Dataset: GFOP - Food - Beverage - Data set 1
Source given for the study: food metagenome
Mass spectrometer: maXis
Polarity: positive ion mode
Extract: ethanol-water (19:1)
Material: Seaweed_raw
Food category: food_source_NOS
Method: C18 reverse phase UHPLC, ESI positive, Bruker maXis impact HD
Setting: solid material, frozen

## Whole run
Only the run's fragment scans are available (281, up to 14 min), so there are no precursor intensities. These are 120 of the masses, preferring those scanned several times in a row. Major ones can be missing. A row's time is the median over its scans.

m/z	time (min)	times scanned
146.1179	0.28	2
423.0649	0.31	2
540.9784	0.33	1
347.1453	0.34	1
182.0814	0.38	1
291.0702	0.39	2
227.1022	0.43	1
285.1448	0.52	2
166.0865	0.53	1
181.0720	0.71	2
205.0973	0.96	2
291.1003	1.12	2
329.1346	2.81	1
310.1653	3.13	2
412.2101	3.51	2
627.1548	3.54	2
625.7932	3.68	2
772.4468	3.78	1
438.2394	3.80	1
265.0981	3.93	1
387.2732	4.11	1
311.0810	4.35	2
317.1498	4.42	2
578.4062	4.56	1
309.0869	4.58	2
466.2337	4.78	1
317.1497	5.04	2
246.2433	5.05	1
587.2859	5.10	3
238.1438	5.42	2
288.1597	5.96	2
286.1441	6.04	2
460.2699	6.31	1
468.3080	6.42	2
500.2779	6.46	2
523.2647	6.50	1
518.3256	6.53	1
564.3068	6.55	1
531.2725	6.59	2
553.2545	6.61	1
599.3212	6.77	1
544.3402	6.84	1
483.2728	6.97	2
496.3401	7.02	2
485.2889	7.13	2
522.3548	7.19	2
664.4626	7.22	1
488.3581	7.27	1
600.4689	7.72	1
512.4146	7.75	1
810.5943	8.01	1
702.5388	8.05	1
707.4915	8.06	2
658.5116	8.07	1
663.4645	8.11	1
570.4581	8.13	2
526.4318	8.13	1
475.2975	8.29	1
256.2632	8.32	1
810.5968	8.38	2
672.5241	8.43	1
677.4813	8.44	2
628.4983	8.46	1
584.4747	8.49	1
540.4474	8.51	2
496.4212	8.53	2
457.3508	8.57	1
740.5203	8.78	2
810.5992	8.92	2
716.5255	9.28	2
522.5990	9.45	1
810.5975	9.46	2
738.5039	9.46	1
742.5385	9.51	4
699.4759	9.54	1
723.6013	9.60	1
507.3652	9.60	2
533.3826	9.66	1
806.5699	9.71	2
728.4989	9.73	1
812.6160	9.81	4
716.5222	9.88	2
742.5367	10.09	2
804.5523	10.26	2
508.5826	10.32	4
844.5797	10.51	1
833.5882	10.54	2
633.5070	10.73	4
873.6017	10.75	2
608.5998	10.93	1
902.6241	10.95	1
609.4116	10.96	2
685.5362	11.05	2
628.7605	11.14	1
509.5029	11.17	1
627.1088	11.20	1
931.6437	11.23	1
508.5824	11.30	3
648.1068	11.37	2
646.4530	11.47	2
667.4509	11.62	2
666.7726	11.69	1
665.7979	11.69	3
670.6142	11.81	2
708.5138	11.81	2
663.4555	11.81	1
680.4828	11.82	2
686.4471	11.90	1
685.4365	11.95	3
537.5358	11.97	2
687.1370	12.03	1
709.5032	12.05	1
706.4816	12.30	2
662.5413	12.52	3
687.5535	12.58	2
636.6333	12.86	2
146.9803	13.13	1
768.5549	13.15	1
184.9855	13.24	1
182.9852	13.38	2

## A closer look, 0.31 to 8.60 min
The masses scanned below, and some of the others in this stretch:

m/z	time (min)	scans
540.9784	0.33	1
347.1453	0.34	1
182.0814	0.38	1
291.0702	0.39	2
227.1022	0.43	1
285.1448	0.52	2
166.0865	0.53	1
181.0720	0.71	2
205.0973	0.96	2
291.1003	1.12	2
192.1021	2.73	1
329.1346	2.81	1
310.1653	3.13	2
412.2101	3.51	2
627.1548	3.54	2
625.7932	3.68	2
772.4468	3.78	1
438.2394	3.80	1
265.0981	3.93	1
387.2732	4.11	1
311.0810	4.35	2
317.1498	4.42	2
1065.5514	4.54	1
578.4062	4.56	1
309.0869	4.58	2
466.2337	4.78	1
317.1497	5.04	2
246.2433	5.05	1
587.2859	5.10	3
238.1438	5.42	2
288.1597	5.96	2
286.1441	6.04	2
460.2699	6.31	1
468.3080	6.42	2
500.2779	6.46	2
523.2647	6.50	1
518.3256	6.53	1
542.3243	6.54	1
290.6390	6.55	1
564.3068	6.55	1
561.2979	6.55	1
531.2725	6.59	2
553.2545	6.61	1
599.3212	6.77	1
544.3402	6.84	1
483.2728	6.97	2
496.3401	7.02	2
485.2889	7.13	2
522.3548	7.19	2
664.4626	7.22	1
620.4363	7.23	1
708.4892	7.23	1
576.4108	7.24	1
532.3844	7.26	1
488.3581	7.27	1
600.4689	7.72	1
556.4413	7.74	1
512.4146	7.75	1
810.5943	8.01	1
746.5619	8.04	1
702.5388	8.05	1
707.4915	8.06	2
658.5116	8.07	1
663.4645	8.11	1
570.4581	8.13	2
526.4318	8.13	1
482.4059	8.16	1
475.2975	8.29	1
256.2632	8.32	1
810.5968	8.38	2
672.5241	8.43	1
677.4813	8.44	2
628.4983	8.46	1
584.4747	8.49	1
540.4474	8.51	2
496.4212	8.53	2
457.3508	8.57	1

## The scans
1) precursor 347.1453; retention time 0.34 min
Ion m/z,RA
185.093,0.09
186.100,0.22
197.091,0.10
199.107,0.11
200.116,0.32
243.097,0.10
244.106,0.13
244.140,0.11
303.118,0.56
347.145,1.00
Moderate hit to Porphyra-334, COC1=C(NC(C(=O)O)C(C)O)CC(O)(CO)CC1=NCC(=O)O; C14H22N2O8 as [M+H]+. The formula is firmer than the structure.
Annotated peaks: 347.145 precursor | 303.118 C12H19N2O7+ loss of C2H4O | 244.106 C10H16N2O5+• | 243.097 C10H15N2O5+ loss of C4H8O3 | 199.107 C9H15N2O3+ loss of C5H8O5 | 185.093 C8H13N2O3+ loss of C6H10O5

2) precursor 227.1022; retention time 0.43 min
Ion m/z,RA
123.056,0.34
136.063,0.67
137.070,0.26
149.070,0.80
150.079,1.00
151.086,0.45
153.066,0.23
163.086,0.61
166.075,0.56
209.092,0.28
Ion C10H15N2O4+, likely [M+H]+ of C10H14N2O4; structure open.
Annotated peaks: 209.092 C10H13N2O3+ loss of H2O | 166.075 C8H10N2O2+• | 163.086 C9H11N2O+ loss of CH2O2 + H2O | 153.066 C7H9N2O2+ loss of C3H6O2 | 151.086 C8H11N2O+ loss of C2H4O3 | 150.079 C8H10N2O+• | 149.070 C8H9N2O+ loss of C2H6O3 | 136.063 C7H8N2O+• | 123.056 C6H7N2O+ loss of C4H8O3

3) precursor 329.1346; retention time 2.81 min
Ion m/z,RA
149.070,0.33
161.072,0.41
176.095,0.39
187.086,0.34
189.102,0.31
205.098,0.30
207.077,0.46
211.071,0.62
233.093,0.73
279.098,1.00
Ion C14H21N2O7+, likely [M+H]+ of C14H20N2O7; structure open.
Annotated peaks: 279.098 C13H15N2O5+ | 233.093 C12H13N2O3+ | 211.071 C9H11N2O4+ loss of C5H10O3 | 207.077 C10H11N2O3+ loss of C4H10O4 | 205.098 C11H13N2O2+ loss of C3H8O5 | 189.102 C11H13N2O+ loss of C3H8O6 | 187.086 C11H11N2O+ | 176.095 C10H12N2O+• | 149.070 C8H9N2O+ loss of C6H12O6
Possible structures for C14H20N2O7 [M+H]+ (probability): CC=C(NC1=C(OC)C(=NCC(=O)O)CC(O)(CO)C1)C(=O)O 0.21 | COC1=C(NC(C(=O)O)C(C)O)C=C(CO)CC1=NCC(=O)O (in silico) 0.07 | something else 0.72

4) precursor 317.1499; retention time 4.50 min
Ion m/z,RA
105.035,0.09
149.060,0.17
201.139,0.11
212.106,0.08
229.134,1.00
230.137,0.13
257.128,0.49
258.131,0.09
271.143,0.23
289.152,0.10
Ion C17H21N2O4+, likely [M+H]+ of C17H20N2O4; structure open.
Annotated peaks: 271.143 C16H19N2O2+ loss of CH2O2 | 257.128 C15H17N2O2+ loss of C2H4O2 | 229.134 C14H17N2O+ loss of C3H4O3 | 201.139 C13H17N2+ loss of C4H4O4 | 149.060 C9H9O2+ loss of C8H12N2O2

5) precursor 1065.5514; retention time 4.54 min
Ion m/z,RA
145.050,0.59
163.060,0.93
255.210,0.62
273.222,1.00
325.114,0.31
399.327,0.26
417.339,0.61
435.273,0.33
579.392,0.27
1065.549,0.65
Ion formula C51H85O23+; adduct and structure open.
Annotated peaks: 1065.549 precursor | 435.273 C25H39O6+ | 399.327 C27H43O2+ | 325.114 C12H21O10+ | 273.222 C19H29O+ | 255.210 C19H27+ | 163.060 C6H11O5+ | 145.050 C6H9O4+

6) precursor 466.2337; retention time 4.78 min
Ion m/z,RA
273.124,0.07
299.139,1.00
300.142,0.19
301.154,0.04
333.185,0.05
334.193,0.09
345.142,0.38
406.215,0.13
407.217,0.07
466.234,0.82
Ion formula C26H32N3O5+; adduct and structure open.
Annotated peaks: 466.234 precursor | 333.185 C23H25O2+ loss of C3H7N3O3 | 301.154 C17H21N2O3+ loss of C9H11NO2 | 299.139 C17H19N2O3+ loss of C9H13NO2 | 273.124 C15H17N2O3+ loss of C11H15NO2

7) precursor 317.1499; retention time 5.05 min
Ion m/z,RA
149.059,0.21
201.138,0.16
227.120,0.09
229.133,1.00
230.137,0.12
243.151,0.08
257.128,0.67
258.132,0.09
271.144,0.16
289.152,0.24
Ion C17H21N2O4+, likely [M+H]+ of C17H20N2O4; structure open.
Annotated peaks: 271.144 C16H19N2O2+ loss of CH2O2 | 257.128 C15H17N2O2+ loss of C2H4O2 | 229.133 C14H17N2O+ loss of C3H4O3 | 201.138 C13H17N2+ loss of C4H4O4 | 149.059 C9H9O2+ loss of C8H12N2O2

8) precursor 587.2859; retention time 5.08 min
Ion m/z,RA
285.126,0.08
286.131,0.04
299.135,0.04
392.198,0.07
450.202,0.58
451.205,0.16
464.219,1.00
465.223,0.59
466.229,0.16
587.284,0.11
Ion C33H39N4O6+, likely [M+H]+ of C33H38N4O6; structure open.
Annotated peaks: 587.284 precursor | 464.219 C26H30N3O5+ loss of C7H9NO | 450.202 C25H28N3O5+ loss of C8H11NO | 392.198 C23H26N3O3+ loss of C10H13NO3 | 299.135 C12H19N4O5+

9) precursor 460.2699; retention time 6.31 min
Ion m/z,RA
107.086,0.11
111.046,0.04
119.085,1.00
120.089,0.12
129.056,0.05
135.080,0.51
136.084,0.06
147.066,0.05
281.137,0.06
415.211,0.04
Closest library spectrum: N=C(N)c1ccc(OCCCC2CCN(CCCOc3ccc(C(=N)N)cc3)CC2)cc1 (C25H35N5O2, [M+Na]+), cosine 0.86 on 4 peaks; too weak to name it. Fragments with one fitting formula: 119.085 C9H11+, 107.086 C8H11+.

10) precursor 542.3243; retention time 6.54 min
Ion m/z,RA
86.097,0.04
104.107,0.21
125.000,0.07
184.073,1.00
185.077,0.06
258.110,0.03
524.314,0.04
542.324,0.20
LPC 20:5, C28H48NO7P, [M+H]+; lysophosphatidylcholine by its class-specific fragments.
Annotated peaks: 542.324 precursor | 184.073 C5H15NO4P+ | 125.000 C2H6O4P+ | 104.107 C5H14NO+ | 86.097 C5H12N+

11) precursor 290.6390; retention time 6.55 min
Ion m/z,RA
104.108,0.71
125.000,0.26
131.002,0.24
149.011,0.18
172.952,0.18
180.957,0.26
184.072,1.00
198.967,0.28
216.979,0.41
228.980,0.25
Not annotated.

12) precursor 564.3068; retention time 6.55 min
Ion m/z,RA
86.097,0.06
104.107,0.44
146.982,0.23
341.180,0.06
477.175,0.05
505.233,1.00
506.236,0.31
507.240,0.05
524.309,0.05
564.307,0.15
Appears at about the same time as scan 10, and together they fit one molecule, C28H48NO7P, as [M+H]+ there and [M+Na]+ here. Likely the lipid LPC 20:5 (C28H48NO7P, [M+Na]+).
Annotated peaks: 564.307 precursor | 505.233 C25H39NaO7P+ loss of C3H9N | 146.982 C2H5NaO4P+ | 104.107 C5H14NO+ | 86.097 C5H12N+

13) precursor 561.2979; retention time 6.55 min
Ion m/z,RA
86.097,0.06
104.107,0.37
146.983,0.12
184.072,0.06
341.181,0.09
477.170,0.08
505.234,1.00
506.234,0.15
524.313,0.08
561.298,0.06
Precursor loses C4H8 to 505.234. Fragments with one fitting formula: 104.107 C5H14NO+, 86.097 C5H12N+. Commonly read as 104.107 (choline), though other structures fit.

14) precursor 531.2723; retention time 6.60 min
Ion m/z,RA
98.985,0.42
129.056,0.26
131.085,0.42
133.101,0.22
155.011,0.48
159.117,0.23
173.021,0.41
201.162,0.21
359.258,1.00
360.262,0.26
A weak lead: LPG 20:5, C26H43O9P, [M+H]+.
Annotated peaks: 359.258 C23H35O3+ loss of C3H9O6P | 173.021 C3H10O6P+ | 159.117 C12H15+ | 155.011 C3H8O5P+ | 133.101 C10H13+ | 131.085 C10H11+ | 129.056 C6H9O3+ | 98.985 H4O4P+

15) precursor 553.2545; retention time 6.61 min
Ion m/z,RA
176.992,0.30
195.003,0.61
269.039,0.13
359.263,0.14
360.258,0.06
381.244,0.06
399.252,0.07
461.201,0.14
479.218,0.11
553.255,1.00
Comes out with scan 14, and the two masses fit one molecule, C26H43O9P, as [M+H]+ there and [M+Na]+ here. A weak lead: LPG 20:5, C26H43O9P, [M+Na]+.
Annotated peaks: 553.255 precursor | 479.218 C23H37NaO7P+ loss of C3H6O2 | 381.244 C25H33O3+ | 195.003 C3H9NaO6P+ | 176.992 C3H7NaO5P+

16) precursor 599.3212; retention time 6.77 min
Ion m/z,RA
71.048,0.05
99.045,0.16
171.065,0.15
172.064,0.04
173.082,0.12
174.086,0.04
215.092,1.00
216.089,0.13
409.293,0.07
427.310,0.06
A weak lead: LPI 18:1, C27H51O12P, [M+H]+. This scan alone may not settle the call.
Annotated peaks: 215.092 C10H15O5+ | 173.082 C8H13O4+ | 171.065 C8H11O4+ | 99.045 C5H7O2+

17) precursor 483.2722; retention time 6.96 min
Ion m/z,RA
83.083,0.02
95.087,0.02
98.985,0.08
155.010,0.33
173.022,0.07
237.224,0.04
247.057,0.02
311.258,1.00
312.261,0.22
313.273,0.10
A weak lead: LPG 16:1, C22H43O9P, [M+H]+.
Annotated peaks: 313.273 C19H37O3+ loss of C3H7O6P | 311.258 C19H35O3+ loss of C3H9O6P | 155.010 C3H8O5P+

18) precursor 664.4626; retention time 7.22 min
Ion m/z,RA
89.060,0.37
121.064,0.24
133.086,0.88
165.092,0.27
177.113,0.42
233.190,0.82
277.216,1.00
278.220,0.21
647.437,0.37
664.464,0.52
Ion C34H66NO11+, likely [M+NH4]+ of C34H62O11; structure open.
Annotated peaks: 664.464 precursor | 647.437 C34H63O11+ loss of NH3 | 277.216 C18H29O2+ | 233.190 C16H25O+ | 177.113 C8H17O4+ | 165.092 C10H13O2+ | 133.086 C6H13O3+ | 121.064 C8H9O+ | 89.060 C4H9O2+
Possible structures for C34H62O11 [M+NH4]+ (probability): Oxtoxynol-10, CC(C)(C)CC(C)(C)c1ccc(OCCOCCOCCOCCOCCOCCOCCOCCOCCOCCO)cc1 0.47 | CCCCCCCCc1ccc(OCCOCCOCCOCCOCCOCCOCCOCCOCCOCCO)cc1 0.09 | CCCCCC(C)(C)c1ccc(OCCOCCOCCOCCOCCOCCOCCOCCOCCOCCO)cc1 0.03 | something else 0.41

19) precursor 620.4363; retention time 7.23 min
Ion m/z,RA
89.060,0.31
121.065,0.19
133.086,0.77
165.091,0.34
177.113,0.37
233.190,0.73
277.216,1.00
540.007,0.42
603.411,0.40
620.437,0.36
Tentatively Igepal CA, CC(C)(C)CC(C)(C)c1ccc(OCCOCCOCCOCCOCCOCCOCCOCCOCCO)cc1 (C32H58O10, [M+NH4]+). Class: Benzene and substituted derivatives.
Annotated peaks: 620.437 precursor | 603.411 C32H59O10+ loss of NH3 | 277.216 C18H29O2+ | 233.190 C16H25O+ | 177.113 C8H17O4+ | 165.091 C10H13O2+ | 133.086 C6H13O3+ | 121.065 C8H9O+ | 89.060 C4H9O2+
Possible structures for C32H58O10 [M+NH4]+ (probability): Igepal CA, CC(C)(C)CC(C)(C)c1ccc(OCCOCCOCCOCCOCCOCCOCCOCCOCCO)cc1 0.51 | CCCCCCCCc1ccc(OCCOCCOCCOCCOCCOCCOCCOCCOCCO)cc1 0.13 | CC(C)CCCCCc1ccc(OCCOCCOCCOCCOCCOCCOCCOCCOCCO)cc1 0.04 | something else 0.32

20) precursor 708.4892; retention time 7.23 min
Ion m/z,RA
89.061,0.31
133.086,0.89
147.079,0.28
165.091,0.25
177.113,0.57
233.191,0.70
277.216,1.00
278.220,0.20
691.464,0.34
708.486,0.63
Ion C36H70NO12+, likely [M+NH4]+ of C36H66O12; structure open.
Annotated peaks: 708.486 precursor | 691.464 C36H67O12+ loss of NH3 | 277.216 C18H29O2+ | 233.191 C16H25O+ | 177.113 C8H17O4+ | 165.091 C10H13O2+ | 133.086 C6H13O3+ | 89.061 C4H9O2+
Possible structures for C36H66O12 [M+NH4]+ (probability): Octoxynol-11, CC(C)(C)CC(C)(C)c1ccc(OCCOCCOCCOCCOCCOCCOCCOCCOCCOCCOCCO)cc1 0.44 | CCCCCCCCc1ccc(OCCOCCOCCOCCOCCOCCOCCOCCOCCOCCOCCO)cc1 0.20 | something else 0.36

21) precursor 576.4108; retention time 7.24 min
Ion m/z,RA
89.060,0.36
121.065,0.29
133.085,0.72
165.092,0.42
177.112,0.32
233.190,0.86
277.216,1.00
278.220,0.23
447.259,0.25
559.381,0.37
Tentatively Anapoe-X-114, CC(C)(C)CC(C)(C)c1ccc(OCCOCCOCCOCCOCCOCCOCCOCCO)cc1 (C30H54O9, [M+NH4]+).
Annotated peaks: 447.259 C22H39O9+ loss of C8H19N | 277.216 C18H29O2+ | 233.190 C16H25O+ | 177.112 C8H17O4+ | 165.092 C10H13O2+ | 133.085 C6H13O3+ | 121.065 C8H9O+ | 89.060 C4H9O2+
Possible structures for C30H54O9 [M+NH4]+ (probability): Anapoe-X-114, CC(C)(C)CC(C)(C)c1ccc(OCCOCCOCCOCCOCCOCCOCCOCCO)cc1 0.59 | something else 0.41

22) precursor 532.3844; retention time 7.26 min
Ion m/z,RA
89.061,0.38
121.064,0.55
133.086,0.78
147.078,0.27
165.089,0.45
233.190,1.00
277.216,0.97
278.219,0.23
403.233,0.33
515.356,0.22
Likely CC(C)(C)CC(C)(C)c1ccc(OCCOCCOCCOCCOCCOCCOCCO)cc1 (C28H50O8, [M+NH4]+).
Annotated peaks: 515.356 C28H51O8+ loss of NH3 | 403.233 C20H35O8+ (*c1ccc(OCCOCCOCCOCCOCCOCCOCCO)cc1) | 277.216 C18H29O2+ (*CCOCCOc1ccc(C(C)(C)CC(C)(C)C)cc1) | 233.190 C16H25O+ (*CCOc1ccc(C(C)(C)CC(C)(C)C)cc1) | 121.064 C8H9O+
Possible structures for C28H50O8 [M+NH4]+ (probability): CC(C)(C)CC(C)(C)c1ccc(OCCOCCOCCOCCOCCOCCOCCO)cc1 0.76 | something else 0.24

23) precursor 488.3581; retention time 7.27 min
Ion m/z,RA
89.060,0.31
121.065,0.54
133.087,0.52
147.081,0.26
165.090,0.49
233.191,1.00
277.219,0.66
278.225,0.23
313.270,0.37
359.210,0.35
Tentative composition C26H50NO7+. The call may need more than this one scan.
Annotated peaks: 233.191 C16H25O+ | 147.081 C10H11O+ | 121.065 C8H9O+
Possible structures for C26H46O7 [M+NH4]+ (probability): CC(C)(C)CC(C)(C)c1ccc(OCCOCCOCCOCCOCCOCCO)cc1 0.28 | something else 0.72

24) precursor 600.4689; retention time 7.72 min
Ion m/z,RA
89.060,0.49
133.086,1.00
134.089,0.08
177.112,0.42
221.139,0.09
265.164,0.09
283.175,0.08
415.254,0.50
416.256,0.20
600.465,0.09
[M+NH4]+ of C30H62O10; probably Polidocanol, CCCCCCCCCCCCOCCOCCOCCOCCOCCOCCOCCOCCOCCO or a near isomer.
Annotated peaks: 600.465 precursor | 415.254 C18H39O10+ loss of C12H27N | 283.175 C12H27O7+ | 265.164 C12H25O6+ | 221.139 C10H21O5+ | 177.112 C8H17O4+ | 133.086 C6H13O3+ | 89.060 C4H9O2+

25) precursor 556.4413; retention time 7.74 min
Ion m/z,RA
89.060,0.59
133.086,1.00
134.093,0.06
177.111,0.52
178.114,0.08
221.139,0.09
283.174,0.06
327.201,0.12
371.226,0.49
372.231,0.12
[M+NH4]+ of C28H58O9; probably Octaethylene glycol monododecyl ether, CCCCCCCCCCCCOCCOCCOCCOCCOCCOCCOCCOCCO or a near isomer.
Annotated peaks: 327.201 C14H31O8+ | 221.139 C10H21O5+ | 133.086 C6H13O3+ | 89.060 C4H9O2+

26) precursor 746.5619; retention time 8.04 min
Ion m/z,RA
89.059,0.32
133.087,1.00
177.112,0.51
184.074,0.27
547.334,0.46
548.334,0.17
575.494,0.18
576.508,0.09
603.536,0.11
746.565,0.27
Tentative composition C37H80NO13+.
Annotated peaks: 746.565 precursor | 547.334 C24H51O13+ loss of C13H29N | 177.112 C8H17O4+ | 133.087 C6H13O3+ | 89.059 C4H9O2+
Possible structures for C37H76O13 [M+NH4]+ (probability): CCCCCCCCCCCCCOCCOCCOCCOCCOCCOCCOCCOCCOCCOCCOCCOCCO 0.36 | something else 0.64

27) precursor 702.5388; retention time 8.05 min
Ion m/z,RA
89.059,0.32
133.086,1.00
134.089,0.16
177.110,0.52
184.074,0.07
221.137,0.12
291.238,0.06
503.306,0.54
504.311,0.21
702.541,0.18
Tentative composition C35H76NO12+. This scan alone may not settle the call.
Annotated peaks: 702.541 precursor | 503.306 C22H47O12+ loss of C13H29N | 133.086 C6H13O3+ | 89.059 C4H9O2+
Possible structures for C35H72O12 [M+NH4]+ (probability): CCCCCCCCCCCCCOCCOCCOCCOCCOCCOCCOCCOCCOCCOCCOCCO 0.22 | CC(C)CCCCCCCCCCOCCOCCOCCOCCOCCOCCOCCOCCOCCOCCOCCO 0.04 | something else 0.74

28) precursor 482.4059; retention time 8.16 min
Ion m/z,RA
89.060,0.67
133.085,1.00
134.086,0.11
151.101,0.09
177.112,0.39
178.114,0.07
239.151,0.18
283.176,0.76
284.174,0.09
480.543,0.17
Ion C25H56NO7+, likely [M+NH4]+ of C25H52O7; structure open. Class: Organooxygen compounds.
Annotated peaks: 283.176 C12H27O7+ loss of C13H29N
Possible structures for C25H52O7 [M+NH4]+ (probability): CCCCCCCCCCCCCOCCOCCOCCOCCOCCOCCO 0.27 | CCCCCCCCCCCC(C)OCCOCCOCCOCCOCCOCCO (in silico) 0.08 | something else 0.65

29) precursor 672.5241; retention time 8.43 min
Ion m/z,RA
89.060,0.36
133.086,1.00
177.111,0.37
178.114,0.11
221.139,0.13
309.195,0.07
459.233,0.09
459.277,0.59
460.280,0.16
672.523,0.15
Ion C34H74NO11+, likely [M+NH4]+ of C34H70O11; structure open. This scan alone may not settle the call.
Annotated peaks: 672.523 precursor | 221.139 C10H21O5+ | 133.086 C6H13O3+ | 89.060 C4H9O2+
Possible structures for C34H70O11 [M+NH4]+ (probability): CCCCCCCCCCCCCCOCCOCCOCCOCCOCCOCCOCCOCCOCCOCCO 0.35 | something else 0.65

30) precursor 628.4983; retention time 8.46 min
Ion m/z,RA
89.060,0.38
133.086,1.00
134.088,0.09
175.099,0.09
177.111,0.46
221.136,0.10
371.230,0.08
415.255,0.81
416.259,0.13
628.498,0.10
Ion C32H70NO10+, likely [M+NH4]+ of C32H66O10; structure open. Class: Organooxygen compounds.
Annotated peaks: 628.498 precursor | 415.255 C18H39O10+ | 177.111 C8H17O4+ | 133.086 C6H13O3+ | 89.060 C4H9O2+
Possible structures for C32H66O10 [M+NH4]+ (probability): CCCCCCCCCCCCCCOCCOCCOCCOCCOCCOCCOCCOCCOCCO 0.29 | CCCCCCCCCCCCC(C)OCCOCCOCCOCCOCCOCCOCCOCCOCCO (in silico) 0.04 | something else 0.67

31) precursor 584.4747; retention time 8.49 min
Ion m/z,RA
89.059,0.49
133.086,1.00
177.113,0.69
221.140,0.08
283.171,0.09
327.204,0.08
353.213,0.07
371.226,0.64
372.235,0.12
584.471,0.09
Tentatively CCCCCCCCCCCCCCOCCOCCOCCOCCOCCOCCOCCOCCO or a related isomer (C30H62O9, [M+NH4]+). Class: Organooxygen compounds. This scan alone may not settle the call.
Annotated peaks: 584.471 precursor | 177.113 C8H17O4+ | 133.086 C6H13O3+ | 89.059 C4H9O2+

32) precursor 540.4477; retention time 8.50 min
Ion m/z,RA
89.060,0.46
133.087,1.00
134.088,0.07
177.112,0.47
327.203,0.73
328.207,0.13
Tentatively CCCCCCCCCCCCCCOCCOCCOCCOCCOCCOCCOCCO or a related isomer (C28H58O8, [M+NH4]+).
Annotated peaks: 327.203 C14H31O8+

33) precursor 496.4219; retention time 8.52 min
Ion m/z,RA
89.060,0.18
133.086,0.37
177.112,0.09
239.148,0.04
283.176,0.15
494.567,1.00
Ion C26H58NO7+, likely [M+NH4]+ of C26H54O7; structure open.

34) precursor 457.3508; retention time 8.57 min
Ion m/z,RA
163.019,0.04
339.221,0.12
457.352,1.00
Ion formula C24H50NaO6+; adduct and structure open. Another ion of the same compound would help confirm this.

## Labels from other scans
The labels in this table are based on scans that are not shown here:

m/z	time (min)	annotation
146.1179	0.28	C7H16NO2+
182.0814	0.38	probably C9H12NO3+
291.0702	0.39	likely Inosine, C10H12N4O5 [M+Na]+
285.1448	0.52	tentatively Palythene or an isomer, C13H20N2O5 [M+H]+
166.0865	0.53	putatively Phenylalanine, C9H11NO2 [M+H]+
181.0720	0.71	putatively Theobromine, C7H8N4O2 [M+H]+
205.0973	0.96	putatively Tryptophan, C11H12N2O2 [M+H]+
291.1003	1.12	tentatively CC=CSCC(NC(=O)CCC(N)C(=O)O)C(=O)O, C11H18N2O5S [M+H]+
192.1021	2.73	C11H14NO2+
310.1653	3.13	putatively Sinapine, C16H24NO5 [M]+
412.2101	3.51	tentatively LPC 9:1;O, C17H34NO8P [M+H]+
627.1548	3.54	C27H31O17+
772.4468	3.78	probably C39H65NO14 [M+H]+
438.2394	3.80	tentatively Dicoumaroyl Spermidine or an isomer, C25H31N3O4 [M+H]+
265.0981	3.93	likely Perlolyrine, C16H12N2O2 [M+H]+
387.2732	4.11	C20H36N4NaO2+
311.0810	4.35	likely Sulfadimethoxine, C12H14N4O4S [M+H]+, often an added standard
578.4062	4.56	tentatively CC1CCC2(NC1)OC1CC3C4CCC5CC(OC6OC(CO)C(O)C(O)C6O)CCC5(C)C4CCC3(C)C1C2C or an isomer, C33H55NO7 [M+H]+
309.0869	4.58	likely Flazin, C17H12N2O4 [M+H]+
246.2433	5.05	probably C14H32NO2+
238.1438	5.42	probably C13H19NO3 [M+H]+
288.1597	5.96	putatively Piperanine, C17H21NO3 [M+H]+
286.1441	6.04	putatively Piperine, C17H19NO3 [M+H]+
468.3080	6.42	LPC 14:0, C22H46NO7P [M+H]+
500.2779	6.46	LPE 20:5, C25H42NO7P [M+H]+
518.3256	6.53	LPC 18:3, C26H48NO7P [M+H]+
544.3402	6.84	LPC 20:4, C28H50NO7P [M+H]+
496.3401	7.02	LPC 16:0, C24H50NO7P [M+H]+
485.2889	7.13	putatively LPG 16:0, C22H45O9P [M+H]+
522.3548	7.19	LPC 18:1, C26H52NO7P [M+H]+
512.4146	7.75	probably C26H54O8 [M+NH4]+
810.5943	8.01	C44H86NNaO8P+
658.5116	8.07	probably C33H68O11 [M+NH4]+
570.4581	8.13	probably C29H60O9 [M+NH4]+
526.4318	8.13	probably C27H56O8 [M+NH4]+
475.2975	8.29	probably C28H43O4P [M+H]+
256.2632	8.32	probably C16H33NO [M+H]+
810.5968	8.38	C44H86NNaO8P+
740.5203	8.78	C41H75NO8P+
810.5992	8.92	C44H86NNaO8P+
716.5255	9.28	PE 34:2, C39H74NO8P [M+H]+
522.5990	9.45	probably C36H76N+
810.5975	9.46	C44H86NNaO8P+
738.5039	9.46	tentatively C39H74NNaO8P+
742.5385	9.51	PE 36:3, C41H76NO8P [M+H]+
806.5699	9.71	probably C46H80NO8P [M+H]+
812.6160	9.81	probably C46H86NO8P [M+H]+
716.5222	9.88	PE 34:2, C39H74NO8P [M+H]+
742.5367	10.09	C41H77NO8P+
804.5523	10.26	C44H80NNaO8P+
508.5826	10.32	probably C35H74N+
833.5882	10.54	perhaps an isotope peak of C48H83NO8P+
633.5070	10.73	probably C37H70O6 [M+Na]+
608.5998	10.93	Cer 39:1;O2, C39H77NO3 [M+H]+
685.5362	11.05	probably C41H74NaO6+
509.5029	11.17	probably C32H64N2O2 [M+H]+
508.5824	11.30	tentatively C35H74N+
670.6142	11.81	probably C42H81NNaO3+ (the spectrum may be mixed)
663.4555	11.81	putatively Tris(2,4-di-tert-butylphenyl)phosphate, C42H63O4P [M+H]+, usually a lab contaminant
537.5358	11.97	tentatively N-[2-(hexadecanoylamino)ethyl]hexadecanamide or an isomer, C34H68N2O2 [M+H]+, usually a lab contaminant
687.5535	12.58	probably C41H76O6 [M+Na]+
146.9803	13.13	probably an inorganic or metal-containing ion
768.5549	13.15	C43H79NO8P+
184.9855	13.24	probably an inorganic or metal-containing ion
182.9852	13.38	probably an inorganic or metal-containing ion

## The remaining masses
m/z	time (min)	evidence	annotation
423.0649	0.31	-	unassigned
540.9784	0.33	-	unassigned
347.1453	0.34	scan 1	tentatively Porphyra-334 or an isomer, C14H22N2O8 [M+H]+
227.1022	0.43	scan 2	probably C10H14N2O4 [M+H]+
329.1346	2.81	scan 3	probably C14H20N2O7 [M+H]+
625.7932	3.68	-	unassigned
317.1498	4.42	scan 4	probably C17H20N2O4 [M+H]+
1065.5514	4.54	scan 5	C51H85O23+
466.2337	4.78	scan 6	C26H32N3O5+
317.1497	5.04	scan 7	probably C17H20N2O4 [M+H]+
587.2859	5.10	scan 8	probably C33H38N4O6 [M+H]+
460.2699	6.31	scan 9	unassigned
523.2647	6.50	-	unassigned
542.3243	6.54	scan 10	LPC 20:5, C28H48NO7P [M+H]+
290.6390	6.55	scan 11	unassigned
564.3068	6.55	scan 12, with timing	probably [M+Na]+ of the molecule that gives 542.3243 (LPC 20:5)
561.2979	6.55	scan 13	unassigned
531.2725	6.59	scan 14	tentatively LPG 20:5, C26H43O9P [M+H]+
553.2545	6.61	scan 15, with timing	probably [M+Na]+ of the molecule that gives 531.2725 (tentatively LPG 20:5)
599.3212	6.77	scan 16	tentatively LPI 18:1, C27H51O12P [M+H]+
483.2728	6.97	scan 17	tentatively LPG 16:1, C22H43O9P [M+H]+
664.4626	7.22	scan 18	probably C34H62O11 [M+NH4]+, in a PEG-type series, so probably a contaminant
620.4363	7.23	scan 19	tentatively Igepal CA, C32H58O10 [M+NH4]+, usually a lab contaminant
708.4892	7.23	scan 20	probably C36H66O12 [M+NH4]+, in a PEG-type series, so probably a contaminant
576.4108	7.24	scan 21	tentatively Anapoe-X-114, C30H54O9 [M+NH4]+, usually a lab contaminant
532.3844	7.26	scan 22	likely CC(C)(C)CC(C)(C)c1ccc(OCCOCCOCCOCCOCCOCCOCCO)cc1, C28H50O8 [M+NH4]+, usually a lab contaminant
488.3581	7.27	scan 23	tentatively C26H50NO7+, in a PEG-type series, so probably a contaminant
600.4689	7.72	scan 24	likely Polidocanol or an isomer, C30H62O10 [M+NH4]+, usually a lab contaminant
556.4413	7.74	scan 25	likely Octaethylene glycol monododecyl ether or an isomer, C28H58O9 [M+NH4]+, usually a lab contaminant
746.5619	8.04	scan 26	tentatively C37H80NO13+
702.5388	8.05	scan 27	tentatively C35H76NO12+
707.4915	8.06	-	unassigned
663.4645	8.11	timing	probably [M+Na]+ of the molecule that gives 658.5116 (C33H68O11)
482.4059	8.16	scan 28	probably C25H52O7 [M+NH4]+
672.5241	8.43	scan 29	probably C34H70O11 [M+NH4]+
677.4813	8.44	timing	probably [M+Na]+ of the molecule that gives 672.5241 (C34H70O11)
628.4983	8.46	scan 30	probably C32H66O10 [M+NH4]+
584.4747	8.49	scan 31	tentatively CCCCCCCCCCCCCCOCCOCCOCCOCCOCCOCCOCCOCCO or an isomer, C30H62O9 [M+NH4]+, usually a lab contaminant
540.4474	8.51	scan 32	tentatively CCCCCCCCCCCCCCOCCOCCOCCOCCOCCOCCOCCO or an isomer, C28H58O8 [M+NH4]+, usually a lab contaminant
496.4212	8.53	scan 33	probably C26H54O7 [M+NH4]+
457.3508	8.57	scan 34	probably C24H50NaO6+
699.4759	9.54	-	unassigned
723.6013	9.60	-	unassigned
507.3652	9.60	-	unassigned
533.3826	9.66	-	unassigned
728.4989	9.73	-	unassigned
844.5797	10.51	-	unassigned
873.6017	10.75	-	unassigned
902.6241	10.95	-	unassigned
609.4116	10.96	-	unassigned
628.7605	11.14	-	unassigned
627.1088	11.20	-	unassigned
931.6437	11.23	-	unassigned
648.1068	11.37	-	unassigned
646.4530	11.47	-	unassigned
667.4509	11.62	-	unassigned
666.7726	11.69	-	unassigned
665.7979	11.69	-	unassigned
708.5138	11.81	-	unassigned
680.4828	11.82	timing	probably [M+NH4]+ of the molecule that gives 663.4555 (putatively Tris(2,4-di-tert-butylphenyl)phosphate), usually a lab contaminant
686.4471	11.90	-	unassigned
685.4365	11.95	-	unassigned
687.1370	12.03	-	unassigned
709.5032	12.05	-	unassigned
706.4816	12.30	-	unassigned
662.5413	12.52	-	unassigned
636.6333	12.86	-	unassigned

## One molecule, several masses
- At 6.54 min, 2 masses probably come from one molecule, LPC 20:5 (C28H48NO7P): 542.3243 [M+H]+ and 564.3068 [M+Na]+.
- At 6.59 min, 2 masses probably come from one molecule, tentatively LPG 20:5 (C26H43O9P): 531.2725 [M+H]+ and 553.2545 [M+Na]+.
- At 8.07 min, 2 masses probably come from one molecule, C33H68O11: 658.5116 [M+NH4]+ and 663.4645 [M+Na]+.
- At 8.43 min, 2 masses probably come from one molecule, C34H70O11: 672.5241 [M+NH4]+ and 677.4813 [M+Na]+.
- At 11.81 min, 2 masses probably come from one molecule, putatively Tris(2,4-di-tert-butylphenyl)phosphate (C42H63O4P), usually a lab contaminant: 663.4555 [M+H]+ and 680.4828 [M+NH4]+.